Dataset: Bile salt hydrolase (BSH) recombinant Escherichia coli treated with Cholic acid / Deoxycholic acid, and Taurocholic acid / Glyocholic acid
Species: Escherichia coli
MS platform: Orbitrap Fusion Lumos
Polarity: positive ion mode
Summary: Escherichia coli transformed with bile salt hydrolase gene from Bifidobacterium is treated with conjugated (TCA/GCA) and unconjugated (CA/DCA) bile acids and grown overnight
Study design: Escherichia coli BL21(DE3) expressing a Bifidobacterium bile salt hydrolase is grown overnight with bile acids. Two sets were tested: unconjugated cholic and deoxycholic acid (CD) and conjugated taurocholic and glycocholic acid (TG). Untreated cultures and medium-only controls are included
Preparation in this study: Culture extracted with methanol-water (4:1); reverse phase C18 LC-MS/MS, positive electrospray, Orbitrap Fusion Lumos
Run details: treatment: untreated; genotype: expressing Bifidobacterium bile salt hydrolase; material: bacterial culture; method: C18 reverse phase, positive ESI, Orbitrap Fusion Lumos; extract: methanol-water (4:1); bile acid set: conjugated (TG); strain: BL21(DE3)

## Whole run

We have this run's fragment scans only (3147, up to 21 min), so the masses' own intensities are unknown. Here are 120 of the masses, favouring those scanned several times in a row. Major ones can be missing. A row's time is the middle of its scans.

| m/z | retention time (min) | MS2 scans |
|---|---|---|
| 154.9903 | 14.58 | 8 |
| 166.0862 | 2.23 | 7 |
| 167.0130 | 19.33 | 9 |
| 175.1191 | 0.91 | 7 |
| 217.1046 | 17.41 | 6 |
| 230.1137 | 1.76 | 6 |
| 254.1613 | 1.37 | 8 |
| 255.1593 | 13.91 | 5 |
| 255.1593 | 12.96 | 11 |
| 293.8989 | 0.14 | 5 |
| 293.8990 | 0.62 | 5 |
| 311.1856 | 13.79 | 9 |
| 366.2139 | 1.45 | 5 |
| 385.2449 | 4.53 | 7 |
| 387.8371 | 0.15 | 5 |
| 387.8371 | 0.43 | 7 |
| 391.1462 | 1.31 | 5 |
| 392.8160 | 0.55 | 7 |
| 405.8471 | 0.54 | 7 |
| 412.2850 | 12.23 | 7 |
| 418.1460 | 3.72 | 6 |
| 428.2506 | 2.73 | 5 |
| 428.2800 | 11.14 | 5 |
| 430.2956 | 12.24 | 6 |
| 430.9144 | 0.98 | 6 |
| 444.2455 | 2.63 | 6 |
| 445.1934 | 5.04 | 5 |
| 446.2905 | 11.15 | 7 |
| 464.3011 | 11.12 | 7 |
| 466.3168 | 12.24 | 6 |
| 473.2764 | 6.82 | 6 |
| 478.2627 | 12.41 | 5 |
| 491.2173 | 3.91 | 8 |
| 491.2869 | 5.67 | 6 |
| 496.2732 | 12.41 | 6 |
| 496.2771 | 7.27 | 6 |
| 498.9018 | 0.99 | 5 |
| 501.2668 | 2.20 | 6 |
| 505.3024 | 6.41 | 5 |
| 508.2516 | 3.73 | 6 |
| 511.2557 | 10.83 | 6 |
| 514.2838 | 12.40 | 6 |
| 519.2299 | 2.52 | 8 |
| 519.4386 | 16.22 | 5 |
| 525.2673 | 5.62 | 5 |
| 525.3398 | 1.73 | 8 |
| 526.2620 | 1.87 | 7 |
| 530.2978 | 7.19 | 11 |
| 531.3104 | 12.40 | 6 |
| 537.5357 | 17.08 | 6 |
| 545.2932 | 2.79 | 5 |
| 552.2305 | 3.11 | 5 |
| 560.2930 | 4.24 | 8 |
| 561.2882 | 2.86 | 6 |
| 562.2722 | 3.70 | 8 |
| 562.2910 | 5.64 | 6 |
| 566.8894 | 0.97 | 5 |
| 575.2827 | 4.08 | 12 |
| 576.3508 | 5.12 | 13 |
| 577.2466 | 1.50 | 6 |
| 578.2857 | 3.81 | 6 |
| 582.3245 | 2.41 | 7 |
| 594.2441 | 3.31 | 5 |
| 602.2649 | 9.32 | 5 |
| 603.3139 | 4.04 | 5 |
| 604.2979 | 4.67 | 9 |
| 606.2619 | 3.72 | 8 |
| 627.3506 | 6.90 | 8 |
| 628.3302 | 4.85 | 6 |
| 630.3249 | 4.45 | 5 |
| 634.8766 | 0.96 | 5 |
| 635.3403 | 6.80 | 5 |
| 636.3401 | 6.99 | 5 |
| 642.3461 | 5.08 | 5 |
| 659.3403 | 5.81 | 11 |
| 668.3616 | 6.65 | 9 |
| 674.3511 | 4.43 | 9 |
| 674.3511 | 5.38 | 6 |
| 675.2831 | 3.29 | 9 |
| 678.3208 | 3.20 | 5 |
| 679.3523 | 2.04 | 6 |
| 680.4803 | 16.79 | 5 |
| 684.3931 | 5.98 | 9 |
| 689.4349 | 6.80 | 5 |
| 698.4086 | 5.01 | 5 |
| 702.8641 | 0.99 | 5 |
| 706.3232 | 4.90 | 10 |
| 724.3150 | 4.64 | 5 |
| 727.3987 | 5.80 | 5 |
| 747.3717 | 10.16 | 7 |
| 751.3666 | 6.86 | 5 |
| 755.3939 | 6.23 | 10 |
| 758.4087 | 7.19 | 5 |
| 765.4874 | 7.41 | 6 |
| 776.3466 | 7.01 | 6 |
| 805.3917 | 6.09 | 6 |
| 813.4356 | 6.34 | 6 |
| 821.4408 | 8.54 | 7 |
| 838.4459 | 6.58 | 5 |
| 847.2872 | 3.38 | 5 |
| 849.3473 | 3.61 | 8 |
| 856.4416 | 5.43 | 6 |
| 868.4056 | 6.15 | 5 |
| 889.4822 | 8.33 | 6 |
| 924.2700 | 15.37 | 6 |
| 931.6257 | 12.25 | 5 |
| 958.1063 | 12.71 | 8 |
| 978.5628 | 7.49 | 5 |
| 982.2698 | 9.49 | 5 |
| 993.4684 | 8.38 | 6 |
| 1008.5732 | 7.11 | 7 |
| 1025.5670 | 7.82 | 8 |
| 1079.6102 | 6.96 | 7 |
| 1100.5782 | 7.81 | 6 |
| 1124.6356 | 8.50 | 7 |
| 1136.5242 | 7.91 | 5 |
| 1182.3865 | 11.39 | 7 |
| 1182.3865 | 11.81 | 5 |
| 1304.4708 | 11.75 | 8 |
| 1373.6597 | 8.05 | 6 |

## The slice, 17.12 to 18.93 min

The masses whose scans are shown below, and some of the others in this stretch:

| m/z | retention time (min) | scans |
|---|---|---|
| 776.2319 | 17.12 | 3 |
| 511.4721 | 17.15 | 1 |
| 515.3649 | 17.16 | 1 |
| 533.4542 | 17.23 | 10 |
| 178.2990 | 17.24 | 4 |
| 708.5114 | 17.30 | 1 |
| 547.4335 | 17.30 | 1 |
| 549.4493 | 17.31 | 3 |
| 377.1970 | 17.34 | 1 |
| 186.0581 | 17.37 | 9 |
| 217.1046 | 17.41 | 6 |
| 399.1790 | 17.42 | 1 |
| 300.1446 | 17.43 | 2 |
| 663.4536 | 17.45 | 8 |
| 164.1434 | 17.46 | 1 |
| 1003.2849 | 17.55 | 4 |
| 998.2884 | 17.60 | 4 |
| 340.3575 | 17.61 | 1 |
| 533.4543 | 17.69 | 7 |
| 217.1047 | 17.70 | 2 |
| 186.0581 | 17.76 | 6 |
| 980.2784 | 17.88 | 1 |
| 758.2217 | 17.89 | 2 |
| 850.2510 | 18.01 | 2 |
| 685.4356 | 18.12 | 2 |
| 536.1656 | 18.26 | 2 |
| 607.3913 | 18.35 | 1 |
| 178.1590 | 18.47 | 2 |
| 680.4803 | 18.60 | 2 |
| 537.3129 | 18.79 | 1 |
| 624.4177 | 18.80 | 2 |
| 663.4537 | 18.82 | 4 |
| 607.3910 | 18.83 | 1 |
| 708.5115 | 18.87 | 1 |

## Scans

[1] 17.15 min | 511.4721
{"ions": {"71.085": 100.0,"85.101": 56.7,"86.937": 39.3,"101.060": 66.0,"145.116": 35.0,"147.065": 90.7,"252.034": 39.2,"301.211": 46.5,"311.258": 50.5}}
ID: Tentative composition C32H63O4+. (p = 0.87). Class: Fatty Acyls.
Peak assignments: 71.085: C5H11+; 85.101: C6H13+; 101.060: C5H9O2+; 147.065: C6H11O4+; 311.258: C19H35O3+

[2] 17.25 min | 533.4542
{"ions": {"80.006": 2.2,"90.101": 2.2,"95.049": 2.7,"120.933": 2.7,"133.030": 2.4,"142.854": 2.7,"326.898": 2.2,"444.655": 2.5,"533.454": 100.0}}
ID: Tentative composition C32H62NaO4+. This ion alone may not settle the call.

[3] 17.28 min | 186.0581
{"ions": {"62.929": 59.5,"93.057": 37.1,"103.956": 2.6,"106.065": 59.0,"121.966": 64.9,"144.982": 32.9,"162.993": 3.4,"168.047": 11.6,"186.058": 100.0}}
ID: Likely metal adduct ion. (p = 0.51)

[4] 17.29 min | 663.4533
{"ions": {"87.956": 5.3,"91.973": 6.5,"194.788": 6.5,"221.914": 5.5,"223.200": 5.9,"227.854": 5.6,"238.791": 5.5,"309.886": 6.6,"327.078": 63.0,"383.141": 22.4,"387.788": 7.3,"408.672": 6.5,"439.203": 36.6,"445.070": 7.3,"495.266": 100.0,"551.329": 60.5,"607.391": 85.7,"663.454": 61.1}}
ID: Likely Tris(2,4-di-tert-butylphenyl)phosphate, CC(C)(C)c1ccc(OP(=O)(Oc2ccc(C(C)(C)C)cc2C(C)(C)C)Oc2ccc(C(C)(C)C)cc2C(C)(C)C)c(C(C)(C)C)c1 (C42H63O4P, [M+H]+). (p = 0.75).
Peak assignments: 327.078: C18H16O4P+; 383.141: C22H24O4P+; 439.203: C26H32O4P+; 495.266: C30H40O4P+; 551.329: C34H48O4P+; 607.391: C38H56O4P+ loss of C4H8; 663.454: precursor
Candidates for C42H63O4P [M+H]+, with the chance of each: Tris(2,4-di-tert-butylphenyl)phosphate, CC(C)(C)c1ccc(OP(=O)(Oc2ccc(C(C)(C)C)cc2C(C)(C)C)Oc2ccc(C(C)(C)C)cc2C(C)(C)C)c(C(C)(C)C)c1: 0.75; tris(3,5-ditert-butylphenyl) phosphate, CC(C)(C)c1cc(OP(=O)(Oc2cc(C(C)(C)C)cc(C(C)(C)C)c2)Oc2cc(C(C)(C)C)cc(C(C)(C)C)c2)cc(C(C)(C)C)c1: 0.04; other: 0.21

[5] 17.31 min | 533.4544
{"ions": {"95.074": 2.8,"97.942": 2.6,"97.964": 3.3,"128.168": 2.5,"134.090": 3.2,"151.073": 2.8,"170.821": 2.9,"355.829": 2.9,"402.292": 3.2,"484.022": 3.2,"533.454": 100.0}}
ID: Tentative composition C32H62NaO4+. This ion alone may not settle the call.

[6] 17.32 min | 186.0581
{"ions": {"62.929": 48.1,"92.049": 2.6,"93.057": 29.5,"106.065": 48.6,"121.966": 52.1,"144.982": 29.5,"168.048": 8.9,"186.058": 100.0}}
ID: Likely metal adduct ion. (p = 0.51)

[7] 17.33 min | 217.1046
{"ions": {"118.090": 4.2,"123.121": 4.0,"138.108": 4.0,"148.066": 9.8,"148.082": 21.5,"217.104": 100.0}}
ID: Not annotated.

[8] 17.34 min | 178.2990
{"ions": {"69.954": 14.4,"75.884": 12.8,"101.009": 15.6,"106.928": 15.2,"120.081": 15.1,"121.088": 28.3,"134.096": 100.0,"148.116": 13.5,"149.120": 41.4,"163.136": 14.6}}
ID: Not annotated.

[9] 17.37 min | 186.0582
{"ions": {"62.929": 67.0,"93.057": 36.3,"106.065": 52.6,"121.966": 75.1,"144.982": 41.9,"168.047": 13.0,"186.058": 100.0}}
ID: Likely metal adduct ion. (p = 0.51)

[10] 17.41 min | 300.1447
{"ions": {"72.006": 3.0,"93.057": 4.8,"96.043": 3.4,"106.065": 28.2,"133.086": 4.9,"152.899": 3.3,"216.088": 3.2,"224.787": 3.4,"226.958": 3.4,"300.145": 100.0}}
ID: Tentative formulas, best first: C14H22NO6+ 0.34. Small ions: 133.086 C6H13O3+, 106.065 C7H8N+. Possible markers: 133.086 (polyethylene glycol unit).

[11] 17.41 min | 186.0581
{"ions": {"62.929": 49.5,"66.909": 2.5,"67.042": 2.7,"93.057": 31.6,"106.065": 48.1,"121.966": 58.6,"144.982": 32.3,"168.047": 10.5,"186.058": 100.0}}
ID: Likely metal adduct ion. (p = 0.51)

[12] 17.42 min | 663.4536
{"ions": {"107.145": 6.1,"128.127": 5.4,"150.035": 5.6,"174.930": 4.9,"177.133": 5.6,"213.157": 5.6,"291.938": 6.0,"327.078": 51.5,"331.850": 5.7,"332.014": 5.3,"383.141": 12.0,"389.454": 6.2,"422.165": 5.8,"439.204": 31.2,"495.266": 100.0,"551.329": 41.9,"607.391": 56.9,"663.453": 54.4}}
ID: Likely Tris(2,4-di-tert-butylphenyl)phosphate, CC(C)(C)c1ccc(OP(=O)(Oc2ccc(C(C)(C)C)cc2C(C)(C)C)Oc2ccc(C(C)(C)C)cc2C(C)(C)C)c(C(C)(C)C)c1 (C42H63O4P, [M+H]+). (p = 0.75).
Peak assignments: 327.078: C18H16O4P+; 383.141: C22H24O4P+; 439.204: C26H32O4P+; 495.266: C30H40O4P+; 551.329: C34H48O4P+; 607.391: C38H56O4P+ loss of C4H8; 663.453: precursor
Candidates for C42H63O4P [M+H]+, with the chance of each: Tris(2,4-di-tert-butylphenyl)phosphate, CC(C)(C)c1ccc(OP(=O)(Oc2ccc(C(C)(C)C)cc2C(C)(C)C)Oc2ccc(C(C)(C)C)cc2C(C)(C)C)c(C(C)(C)C)c1: 0.75; tris(3,5-ditert-butylphenyl) phosphate, CC(C)(C)c1cc(OP(=O)(Oc2cc(C(C)(C)C)cc(C(C)(C)C)c2)Oc2cc(C(C)(C)C)cc(C(C)(C)C)c2)cc(C(C)(C)C)c1: 0.04; other: 0.21

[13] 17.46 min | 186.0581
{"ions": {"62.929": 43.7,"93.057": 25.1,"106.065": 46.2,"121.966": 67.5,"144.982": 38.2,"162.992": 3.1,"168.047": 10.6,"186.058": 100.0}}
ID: Likely metal adduct ion. (p = 0.51)

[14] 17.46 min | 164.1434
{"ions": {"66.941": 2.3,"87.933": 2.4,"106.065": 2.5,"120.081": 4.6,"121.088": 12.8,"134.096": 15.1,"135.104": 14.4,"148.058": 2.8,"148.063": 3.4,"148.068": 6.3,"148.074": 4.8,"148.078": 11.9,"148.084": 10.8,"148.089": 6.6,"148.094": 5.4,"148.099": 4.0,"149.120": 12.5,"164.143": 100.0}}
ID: Composition C11H18N+; not identified further. (p = 1.00).
Peak assignments: 106.065: C7H8N+ loss of C4H10; 120.081: C8H10N+ loss of C3H8; 121.088: C8H11N+•; 134.096: C9H12N+ loss of C2H6; 135.104: C9H13N+•; 149.120: C10H15N+•; 164.143: precursor
Candidates for C11H18N [M]+, with the chance of each: (2-ethylphenyl)-trimethylazanium, CCc1ccccc1[N+](C)(C)C: 0.07; diethyl-methyl-phenylazanium, CC[N+](C)(CC)c1ccccc1: 0.06; ethyl-dimethyl-(2-methylphenyl)azanium, CC[N+](C)(C)c1ccccc1C: 0.04; ethyl-dimethyl-(4-methylphenyl)azanium, CC[N+](C)(C)c1ccc(C)cc1: 0.03; other: 0.80

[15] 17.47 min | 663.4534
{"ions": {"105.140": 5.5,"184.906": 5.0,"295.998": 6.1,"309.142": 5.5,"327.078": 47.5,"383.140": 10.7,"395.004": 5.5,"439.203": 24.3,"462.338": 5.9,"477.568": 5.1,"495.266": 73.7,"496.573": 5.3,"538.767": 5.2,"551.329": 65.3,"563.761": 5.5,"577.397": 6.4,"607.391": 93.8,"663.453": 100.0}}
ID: Likely Tris(2,4-di-tert-butylphenyl)phosphate, CC(C)(C)c1ccc(OP(=O)(Oc2ccc(C(C)(C)C)cc2C(C)(C)C)Oc2ccc(C(C)(C)C)cc2C(C)(C)C)c(C(C)(C)C)c1 (C42H63O4P, [M+H]+). (p = 0.75).
Peak assignments: 327.078: C18H16O4P+; 383.140: C22H24O4P+; 439.203: C26H32O4P+; 495.266: C30H40O4P+; 551.329: C34H48O4P+; 607.391: C38H56O4P+ loss of C4H8; 663.453: precursor
Candidates for C42H63O4P [M+H]+, with the chance of each: Tris(2,4-di-tert-butylphenyl)phosphate, CC(C)(C)c1ccc(OP(=O)(Oc2ccc(C(C)(C)C)cc2C(C)(C)C)Oc2ccc(C(C)(C)C)cc2C(C)(C)C)c(C(C)(C)C)c1: 0.75; tris(3,5-ditert-butylphenyl) phosphate, CC(C)(C)c1cc(OP(=O)(Oc2cc(C(C)(C)C)cc(C(C)(C)C)c2)Oc2cc(C(C)(C)C)cc(C(C)(C)C)c2)cc(C(C)(C)C)c1: 0.04; other: 0.21

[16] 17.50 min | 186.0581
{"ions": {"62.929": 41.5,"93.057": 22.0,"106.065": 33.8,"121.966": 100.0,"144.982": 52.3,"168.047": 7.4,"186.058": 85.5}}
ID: Likely metal adduct ion. (p = 0.51)

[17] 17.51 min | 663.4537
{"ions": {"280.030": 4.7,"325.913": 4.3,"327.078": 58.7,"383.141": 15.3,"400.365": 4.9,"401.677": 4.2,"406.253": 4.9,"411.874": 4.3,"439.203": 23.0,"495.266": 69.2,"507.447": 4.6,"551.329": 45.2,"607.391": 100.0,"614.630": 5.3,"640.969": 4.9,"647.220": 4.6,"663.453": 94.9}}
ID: Likely Tris(2,4-di-tert-butylphenyl)phosphate, CC(C)(C)c1ccc(OP(=O)(Oc2ccc(C(C)(C)C)cc2C(C)(C)C)Oc2ccc(C(C)(C)C)cc2C(C)(C)C)c(C(C)(C)C)c1 (C42H63O4P, [M+H]+). (p = 0.74).
Peak assignments: 327.078: C18H16O4P+; 383.141: C22H24O4P+; 439.203: C26H32O4P+; 495.266: C30H40O4P+; 551.329: C34H48O4P+; 607.391: C38H56O4P+ loss of C4H8; 663.453: precursor
Candidates for C42H63O4P [M+H]+, with the chance of each: Tris(2,4-di-tert-butylphenyl)phosphate, CC(C)(C)c1ccc(OP(=O)(Oc2ccc(C(C)(C)C)cc2C(C)(C)C)Oc2ccc(C(C)(C)C)cc2C(C)(C)C)c(C(C)(C)C)c1: 0.74; tris(3,5-ditert-butylphenyl) phosphate, CC(C)(C)c1cc(OP(=O)(Oc2cc(C(C)(C)C)cc(C(C)(C)C)c2)Oc2cc(C(C)(C)C)cc(C(C)(C)C)c2)cc(C(C)(C)C)c1: 0.04; other: 0.22

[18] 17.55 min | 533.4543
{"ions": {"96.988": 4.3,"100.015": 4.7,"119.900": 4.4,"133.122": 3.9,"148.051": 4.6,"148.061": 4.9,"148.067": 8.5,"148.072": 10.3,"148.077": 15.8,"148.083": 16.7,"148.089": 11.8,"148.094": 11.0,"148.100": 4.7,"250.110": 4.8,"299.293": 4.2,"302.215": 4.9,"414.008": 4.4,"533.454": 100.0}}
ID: Small ions: 133.122 C7H17O2+.

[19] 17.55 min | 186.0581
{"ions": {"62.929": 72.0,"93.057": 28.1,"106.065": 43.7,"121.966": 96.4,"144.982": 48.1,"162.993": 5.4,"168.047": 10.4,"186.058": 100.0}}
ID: Likely metal adduct ion. (p = 0.51)

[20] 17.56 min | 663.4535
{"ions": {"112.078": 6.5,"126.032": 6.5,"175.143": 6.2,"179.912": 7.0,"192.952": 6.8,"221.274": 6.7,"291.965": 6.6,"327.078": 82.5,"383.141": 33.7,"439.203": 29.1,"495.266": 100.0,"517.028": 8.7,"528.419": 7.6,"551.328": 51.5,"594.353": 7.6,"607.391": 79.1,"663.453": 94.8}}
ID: Tentative formulas, best first: C42H64O4P+ 0.47. Losses from the precursor: C4H8 to 607.391.

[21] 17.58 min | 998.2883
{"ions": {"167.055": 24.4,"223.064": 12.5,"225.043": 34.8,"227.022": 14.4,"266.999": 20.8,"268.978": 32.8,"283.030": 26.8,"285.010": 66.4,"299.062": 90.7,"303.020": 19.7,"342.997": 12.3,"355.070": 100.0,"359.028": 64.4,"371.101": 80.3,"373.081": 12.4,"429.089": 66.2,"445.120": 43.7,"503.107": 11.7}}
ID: Likely siloxane background ion. (p = 0.95)

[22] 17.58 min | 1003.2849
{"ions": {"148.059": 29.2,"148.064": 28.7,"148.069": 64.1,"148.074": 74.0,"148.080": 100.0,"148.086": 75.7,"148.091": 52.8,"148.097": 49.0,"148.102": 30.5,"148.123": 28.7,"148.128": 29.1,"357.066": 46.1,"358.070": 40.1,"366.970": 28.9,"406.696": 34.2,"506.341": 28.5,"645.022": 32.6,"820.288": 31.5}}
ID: Unassigned.

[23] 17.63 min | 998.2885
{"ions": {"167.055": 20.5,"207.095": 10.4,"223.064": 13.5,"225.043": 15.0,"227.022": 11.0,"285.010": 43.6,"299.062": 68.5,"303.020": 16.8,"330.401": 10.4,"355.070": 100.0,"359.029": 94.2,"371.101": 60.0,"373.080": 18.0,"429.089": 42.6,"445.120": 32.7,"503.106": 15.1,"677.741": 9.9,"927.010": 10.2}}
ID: Likely siloxane background ion. (p = 0.95)

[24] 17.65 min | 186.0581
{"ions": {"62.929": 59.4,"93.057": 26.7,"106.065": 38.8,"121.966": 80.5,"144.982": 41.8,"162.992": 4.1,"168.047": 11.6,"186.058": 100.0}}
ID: Likely metal adduct ion. (p = 0.51)

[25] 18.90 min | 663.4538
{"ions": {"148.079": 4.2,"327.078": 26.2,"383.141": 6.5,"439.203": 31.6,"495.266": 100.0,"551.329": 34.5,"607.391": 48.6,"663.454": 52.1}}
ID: [M+H]+ of C42H63O4P. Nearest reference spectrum Tris(2,4-di-tert-butylphenyl)phosphate, CC(C)(C)c1ccc(OP(=O)(Oc2ccc(C(C)(C)C)cc2C(C)(C)C)Oc2ccc(C(C)(C)C)cc2C(C)(C)C)c(C(C)(C)C)c1; the fit is partial, so an isomer is as likely.
Peak assignments: 383.141: C22H24O4P+; 439.203: C26H32O4P+; 495.266: C30H40O4P+; 551.329: C34H48O4P+; 607.391: C38H56O4P+ loss of C4H8; 663.454: precursor

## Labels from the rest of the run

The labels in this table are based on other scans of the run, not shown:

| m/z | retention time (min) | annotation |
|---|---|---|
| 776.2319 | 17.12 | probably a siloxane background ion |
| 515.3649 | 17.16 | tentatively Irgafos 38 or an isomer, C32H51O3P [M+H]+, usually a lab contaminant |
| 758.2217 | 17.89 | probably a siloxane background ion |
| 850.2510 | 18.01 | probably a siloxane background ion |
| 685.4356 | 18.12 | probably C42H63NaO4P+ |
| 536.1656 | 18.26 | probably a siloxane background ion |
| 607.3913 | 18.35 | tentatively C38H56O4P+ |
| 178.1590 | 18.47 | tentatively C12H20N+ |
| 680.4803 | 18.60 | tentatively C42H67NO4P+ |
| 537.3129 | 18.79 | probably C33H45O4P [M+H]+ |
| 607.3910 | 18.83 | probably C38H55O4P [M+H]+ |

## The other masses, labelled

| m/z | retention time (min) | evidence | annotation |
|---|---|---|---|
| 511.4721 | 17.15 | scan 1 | tentatively C32H63O4+ |
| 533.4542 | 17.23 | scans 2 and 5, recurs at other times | tentatively C32H62NaO4+ (perhaps background, or a peak's tail) |
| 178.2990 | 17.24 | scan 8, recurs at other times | unknown (perhaps background, or a peak's tail) |
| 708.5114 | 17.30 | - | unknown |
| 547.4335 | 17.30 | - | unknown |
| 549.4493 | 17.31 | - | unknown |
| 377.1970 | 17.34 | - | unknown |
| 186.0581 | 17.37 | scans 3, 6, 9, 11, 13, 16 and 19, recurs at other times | probably a metal adduct ion (perhaps background, or a peak's tail) |
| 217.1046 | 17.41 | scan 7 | unknown |
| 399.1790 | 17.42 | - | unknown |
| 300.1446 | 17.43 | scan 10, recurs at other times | unknown (perhaps background, or a peak's tail) |
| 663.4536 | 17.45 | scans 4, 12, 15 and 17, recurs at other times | likely Tris(2,4-di-tert-butylphenyl)phosphate, C42H63O4P [M+H]+, usually a lab contaminant (perhaps background, or a peak's tail) |
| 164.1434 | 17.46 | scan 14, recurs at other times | C11H18N+ (perhaps background, or a peak's tail) |
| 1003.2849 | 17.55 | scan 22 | unknown |
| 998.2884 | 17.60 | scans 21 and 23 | probably a siloxane background ion |
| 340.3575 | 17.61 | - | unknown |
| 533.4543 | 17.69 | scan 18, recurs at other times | unknown (perhaps background, or a peak's tail) |
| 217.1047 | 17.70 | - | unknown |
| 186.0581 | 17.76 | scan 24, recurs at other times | probably a metal adduct ion (perhaps background, or a peak's tail) |
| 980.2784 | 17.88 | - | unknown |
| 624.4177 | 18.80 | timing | probably [M+NH4]+ of the molecule that gives 607.3910 (C38H55O4P) |
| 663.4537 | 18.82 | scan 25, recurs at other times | tentatively Tris(2,4-di-tert-butylphenyl)phosphate or an isomer, C42H63O4P [M+H]+, usually a lab contaminant (perhaps background, or a peak's tail) |
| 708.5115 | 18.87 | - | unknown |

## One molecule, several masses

- At 18.83 min, 2 masses probably come from one molecule, C38H55O4P: 607.3910 [M+H]+ and 624.4177 [M+NH4]+.